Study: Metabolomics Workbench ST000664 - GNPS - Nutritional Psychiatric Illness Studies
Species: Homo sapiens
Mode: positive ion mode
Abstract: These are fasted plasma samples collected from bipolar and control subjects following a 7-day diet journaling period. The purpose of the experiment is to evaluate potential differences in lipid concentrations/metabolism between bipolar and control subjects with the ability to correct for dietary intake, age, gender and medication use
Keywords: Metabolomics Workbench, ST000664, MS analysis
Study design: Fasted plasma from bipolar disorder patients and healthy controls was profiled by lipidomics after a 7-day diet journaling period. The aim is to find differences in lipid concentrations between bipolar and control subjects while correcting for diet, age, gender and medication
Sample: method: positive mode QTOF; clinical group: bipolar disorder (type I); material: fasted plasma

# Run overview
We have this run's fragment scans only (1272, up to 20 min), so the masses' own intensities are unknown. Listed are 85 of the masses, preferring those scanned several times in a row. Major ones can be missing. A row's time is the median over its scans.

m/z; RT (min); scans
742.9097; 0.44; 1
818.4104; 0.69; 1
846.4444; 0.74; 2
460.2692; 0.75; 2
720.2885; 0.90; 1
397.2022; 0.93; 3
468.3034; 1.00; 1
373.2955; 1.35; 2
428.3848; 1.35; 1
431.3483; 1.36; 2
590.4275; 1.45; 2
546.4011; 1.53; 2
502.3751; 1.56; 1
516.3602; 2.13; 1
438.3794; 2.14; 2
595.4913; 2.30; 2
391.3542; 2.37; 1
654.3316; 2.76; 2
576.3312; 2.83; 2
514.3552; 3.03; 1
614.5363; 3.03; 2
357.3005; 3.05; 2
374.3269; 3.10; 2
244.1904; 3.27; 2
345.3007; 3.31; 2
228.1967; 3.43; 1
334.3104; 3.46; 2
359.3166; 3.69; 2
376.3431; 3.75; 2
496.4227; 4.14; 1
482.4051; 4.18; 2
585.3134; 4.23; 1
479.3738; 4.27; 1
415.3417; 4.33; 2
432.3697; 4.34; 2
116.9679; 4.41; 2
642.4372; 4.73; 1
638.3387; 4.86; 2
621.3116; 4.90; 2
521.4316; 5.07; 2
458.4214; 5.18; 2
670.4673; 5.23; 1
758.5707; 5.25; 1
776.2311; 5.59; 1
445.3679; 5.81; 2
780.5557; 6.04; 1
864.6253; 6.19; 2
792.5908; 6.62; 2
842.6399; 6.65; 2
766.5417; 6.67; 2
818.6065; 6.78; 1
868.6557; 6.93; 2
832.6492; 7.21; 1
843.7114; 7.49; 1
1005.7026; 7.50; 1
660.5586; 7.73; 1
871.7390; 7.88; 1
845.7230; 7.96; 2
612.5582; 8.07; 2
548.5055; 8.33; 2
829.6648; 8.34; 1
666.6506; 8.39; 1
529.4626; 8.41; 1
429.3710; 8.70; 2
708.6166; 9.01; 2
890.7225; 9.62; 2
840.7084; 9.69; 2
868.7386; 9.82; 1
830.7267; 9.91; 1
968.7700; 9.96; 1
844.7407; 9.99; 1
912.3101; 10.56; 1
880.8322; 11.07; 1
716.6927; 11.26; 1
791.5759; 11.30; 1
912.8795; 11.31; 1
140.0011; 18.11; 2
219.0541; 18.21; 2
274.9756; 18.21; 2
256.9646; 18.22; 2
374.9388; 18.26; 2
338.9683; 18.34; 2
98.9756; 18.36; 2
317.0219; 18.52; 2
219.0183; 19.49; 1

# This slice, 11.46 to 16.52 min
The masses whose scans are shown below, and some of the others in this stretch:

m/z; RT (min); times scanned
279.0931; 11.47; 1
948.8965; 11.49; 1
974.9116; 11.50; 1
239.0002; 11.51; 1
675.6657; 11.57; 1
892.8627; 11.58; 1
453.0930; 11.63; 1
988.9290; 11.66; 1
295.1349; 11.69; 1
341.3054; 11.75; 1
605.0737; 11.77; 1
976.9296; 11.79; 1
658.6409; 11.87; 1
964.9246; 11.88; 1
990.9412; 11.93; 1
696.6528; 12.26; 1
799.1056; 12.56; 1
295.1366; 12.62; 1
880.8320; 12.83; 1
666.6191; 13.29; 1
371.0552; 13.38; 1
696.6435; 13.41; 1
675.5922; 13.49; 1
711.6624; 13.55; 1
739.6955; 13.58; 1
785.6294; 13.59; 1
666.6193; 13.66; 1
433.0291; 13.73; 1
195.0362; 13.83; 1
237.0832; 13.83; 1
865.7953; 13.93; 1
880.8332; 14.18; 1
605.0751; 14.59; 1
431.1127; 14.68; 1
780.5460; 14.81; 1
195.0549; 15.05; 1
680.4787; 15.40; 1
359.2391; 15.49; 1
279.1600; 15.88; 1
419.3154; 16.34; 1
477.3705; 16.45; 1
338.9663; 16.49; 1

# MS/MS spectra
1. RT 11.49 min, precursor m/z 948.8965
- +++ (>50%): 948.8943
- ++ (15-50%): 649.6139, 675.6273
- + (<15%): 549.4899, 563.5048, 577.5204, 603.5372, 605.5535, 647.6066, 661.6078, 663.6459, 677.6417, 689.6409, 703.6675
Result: Lipid: TG 57:1 (C60H114O6, [M+NH4]+).
Assigned peaks:
  948.8943 = C60H118NO6+ (precursor)
  689.6409 = C45H85O4+
  677.6417 = C44H85O4+
  675.6273 = C44H83O4+
  649.6139 = C42H81O4+
  605.5535 = C39H73O4+
  577.5204 = C37H69O4+
  563.5048 = C36H67O4+
  549.4899 = C35H65O4+

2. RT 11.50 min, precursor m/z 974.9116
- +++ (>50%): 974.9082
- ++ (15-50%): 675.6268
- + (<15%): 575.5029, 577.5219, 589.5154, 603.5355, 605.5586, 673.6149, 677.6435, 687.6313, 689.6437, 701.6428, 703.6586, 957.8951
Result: triacylglycerol; TG 59:2; C62H116O6; [M+NH4]+.
Assigned peaks:
  974.9082 = C62H120NO6+ (precursor)
  703.6586 = C46H87O4+
  701.6428 = C46H85O4+
  689.6437 = C45H85O4+
  687.6313 = C45H83O4+
  677.6435 = C44H85O4+
  675.6268 = C44H83O4+
  673.6149 = C44H81O4+
  603.5355 = C39H71O4+
  577.5219 = C37H69O4+
  575.5029 = C37H67O4+

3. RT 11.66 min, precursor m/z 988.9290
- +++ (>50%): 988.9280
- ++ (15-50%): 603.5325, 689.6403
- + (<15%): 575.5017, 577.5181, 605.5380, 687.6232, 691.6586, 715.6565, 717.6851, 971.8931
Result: triacylglycerol; TG 60:2; C63H118O6; [M+NH4]+.
Assigned peaks:
  988.9280 = C63H122NO6+ (precursor)
  715.6565 = C47H87O4+
  691.6586 = C45H87O4+
  603.5325 = C39H71O4+
  577.5181 = C37H69O4+
  575.5017 = C37H67O4+

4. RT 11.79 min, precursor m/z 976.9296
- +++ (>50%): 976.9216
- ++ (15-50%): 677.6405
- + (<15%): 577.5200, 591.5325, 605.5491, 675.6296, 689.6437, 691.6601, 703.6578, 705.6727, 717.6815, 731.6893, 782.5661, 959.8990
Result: Lipid: TG 59:1 (C62H118O6, [M+NH4]+).
Assigned peaks:
  976.9216 = C62H122NO6+ (precursor)
  959.8990 = C62H119O6+ (loss of NH3)
  731.6893 = C48H91O4+
  717.6815 = C47H89O4+
  705.6727 = C46H89O4+
  703.6578 = C46H87O4+
  691.6601 = C45H87O4+
  689.6437 = C45H85O4+
  675.6296 = C44H83O4+
  605.5491 = C39H73O4+
  591.5325 = C38H71O4+
  577.5200 = C37H69O4+

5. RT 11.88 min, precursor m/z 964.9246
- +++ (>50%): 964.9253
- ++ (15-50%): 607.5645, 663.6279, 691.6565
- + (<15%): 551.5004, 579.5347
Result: [M+NH4]+ of TG 58:0, C61H118O6 (rule-based lipid annotation).
Assigned peaks:
  964.9253 = C61H122NO6+ (precursor)
  691.6565 = C45H87O4+
  663.6279 = C43H83O4+
  607.5645 = C39H75O4+
  579.5347 = C37H71O4+

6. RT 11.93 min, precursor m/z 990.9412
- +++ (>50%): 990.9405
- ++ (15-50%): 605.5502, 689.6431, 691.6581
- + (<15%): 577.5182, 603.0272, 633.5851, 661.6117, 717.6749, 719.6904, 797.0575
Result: triacylglycerol; TG 60:1; C63H120O6; [M+NH4]+.
Assigned peaks:
  990.9405 = C63H124NO6+ (precursor)
  719.6904 = C47H91O4+
  717.6749 = C47H89O4+
  691.6581 = C45H87O4+
  689.6431 = C45H85O4+
  661.6117 = C43H81O4+
  633.5851 = C41H77O4+
  605.5502 = C39H73O4+
  577.5182 = C37H69O4+

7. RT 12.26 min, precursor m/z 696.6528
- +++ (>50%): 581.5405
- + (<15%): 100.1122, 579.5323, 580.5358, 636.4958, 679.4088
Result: Ion formula probably C43H86NO5+. Estimated probability 0.77.
Assigned peaks:
  579.5323 = C37H71O4+
  100.1122 = C6H14N+

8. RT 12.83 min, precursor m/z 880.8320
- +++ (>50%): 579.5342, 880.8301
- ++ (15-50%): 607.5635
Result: Lipid: TG 52:0 (C55H106O6, [M+NH4]+).
Assigned peaks:
  880.8301 = C55H110NO6+ (precursor)
  607.5635 = C39H75O4+
  579.5342 = C37H71O4+

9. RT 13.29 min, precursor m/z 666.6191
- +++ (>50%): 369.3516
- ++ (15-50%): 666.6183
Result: Fragments are those of a cholesteryl ester. Mass fits CE 18:2, C45H76O2, as [M+NH4]+.
Assigned peaks:
  666.6183 = C45H80NO2+ (precursor)
  369.3516 = C27H45+

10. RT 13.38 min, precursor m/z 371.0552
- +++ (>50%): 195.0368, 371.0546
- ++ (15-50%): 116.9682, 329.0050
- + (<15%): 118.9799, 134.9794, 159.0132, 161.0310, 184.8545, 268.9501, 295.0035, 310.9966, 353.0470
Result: Reads as metal adduct ion. Estimated probability 0.78.

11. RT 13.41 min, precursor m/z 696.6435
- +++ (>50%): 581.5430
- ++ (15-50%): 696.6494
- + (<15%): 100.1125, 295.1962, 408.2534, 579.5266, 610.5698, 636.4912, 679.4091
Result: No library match. Tentative formulas, best first: C43H87NO3P+ 0.12. Low-mass fragments fit 100.1125 C6H14N+.

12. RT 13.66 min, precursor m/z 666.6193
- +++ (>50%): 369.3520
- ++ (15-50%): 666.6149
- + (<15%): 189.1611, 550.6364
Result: cholesteryl ester; CE 18:2; C45H76O2; [M+NH4]+.
Assigned peaks:
  666.6149 = C45H80NO2+ (precursor)
  369.3520 = C27H45+

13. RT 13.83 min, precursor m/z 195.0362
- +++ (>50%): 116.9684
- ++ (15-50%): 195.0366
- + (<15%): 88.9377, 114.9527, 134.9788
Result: Reads as inorganic or metal-containing ion. Estimated probability 0.80.

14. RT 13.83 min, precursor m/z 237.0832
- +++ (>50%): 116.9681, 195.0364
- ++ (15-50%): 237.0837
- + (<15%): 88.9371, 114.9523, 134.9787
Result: Reads as inorganic or metal-containing ion. Estimated probability 0.93.

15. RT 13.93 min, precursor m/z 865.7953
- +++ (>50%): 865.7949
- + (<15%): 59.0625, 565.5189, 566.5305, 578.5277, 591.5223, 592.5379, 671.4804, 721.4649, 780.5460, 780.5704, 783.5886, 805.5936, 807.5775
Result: Ion formula probably C53H105N2O6+. Another ion of the same compound would help confirm this.

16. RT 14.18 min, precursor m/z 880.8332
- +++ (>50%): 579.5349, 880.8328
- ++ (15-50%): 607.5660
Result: Likely formula C55H106O6 ([M+NH4]+, ion C55H110NO6+). Estimated probability 1.00. Likely class: Glycerolipids.
Assigned peaks:
  880.8328 = C55H110NO6+ (precursor)
  607.5660 = C39H75O4+
  579.5349 = C37H71O4+

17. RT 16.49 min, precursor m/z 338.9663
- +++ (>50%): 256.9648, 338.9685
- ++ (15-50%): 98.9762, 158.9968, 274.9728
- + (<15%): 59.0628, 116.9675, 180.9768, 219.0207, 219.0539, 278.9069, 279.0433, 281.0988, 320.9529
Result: Reads as inorganic or metal-containing ion. Estimated probability 0.80.

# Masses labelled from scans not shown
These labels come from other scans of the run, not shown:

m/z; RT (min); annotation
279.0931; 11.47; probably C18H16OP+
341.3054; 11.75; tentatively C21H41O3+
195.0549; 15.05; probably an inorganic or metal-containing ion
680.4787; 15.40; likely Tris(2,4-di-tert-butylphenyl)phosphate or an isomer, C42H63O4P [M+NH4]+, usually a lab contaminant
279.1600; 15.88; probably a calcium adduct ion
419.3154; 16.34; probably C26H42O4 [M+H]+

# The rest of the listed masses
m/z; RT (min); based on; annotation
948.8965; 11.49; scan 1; TG 57:1, C60H114O6 [M+NH4]+
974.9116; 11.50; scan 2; TG 59:2, C62H116O6 [M+NH4]+
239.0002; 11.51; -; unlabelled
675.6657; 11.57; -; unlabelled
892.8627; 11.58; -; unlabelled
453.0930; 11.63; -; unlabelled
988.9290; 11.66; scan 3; TG 60:2, C63H118O6 [M+NH4]+
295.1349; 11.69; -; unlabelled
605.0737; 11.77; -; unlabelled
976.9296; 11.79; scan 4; TG 59:1, C62H118O6 [M+NH4]+
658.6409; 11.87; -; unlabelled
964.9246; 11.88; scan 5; TG 58:0, C61H118O6 [M+NH4]+
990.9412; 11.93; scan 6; TG 60:1, C63H120O6 [M+NH4]+
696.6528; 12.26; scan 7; tentatively C43H86NO5+
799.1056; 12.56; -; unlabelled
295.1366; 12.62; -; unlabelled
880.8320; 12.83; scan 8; TG 52:0, C55H106O6 [M+NH4]+
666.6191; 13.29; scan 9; CE 18:2, C45H76O2 [M+NH4]+
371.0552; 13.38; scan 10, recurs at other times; probably a metal adduct ion (perhaps background, or a peak's tail)
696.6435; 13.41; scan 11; unlabelled
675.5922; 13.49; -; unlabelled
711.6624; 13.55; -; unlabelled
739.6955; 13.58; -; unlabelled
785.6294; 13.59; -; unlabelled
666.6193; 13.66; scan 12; CE 18:2, C45H76O2 [M+NH4]+
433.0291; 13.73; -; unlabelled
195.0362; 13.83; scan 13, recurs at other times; probably an inorganic or metal-containing ion (perhaps background, or a peak's tail)
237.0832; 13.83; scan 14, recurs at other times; probably an inorganic or metal-containing ion (perhaps background, or a peak's tail)
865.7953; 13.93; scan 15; tentatively C53H105N2O6+
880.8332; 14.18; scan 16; probably C55H106O6 [M+NH4]+
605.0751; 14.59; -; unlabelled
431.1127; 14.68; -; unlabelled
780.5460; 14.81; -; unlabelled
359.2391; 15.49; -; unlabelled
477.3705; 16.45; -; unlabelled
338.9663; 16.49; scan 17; probably an inorganic or metal-containing ion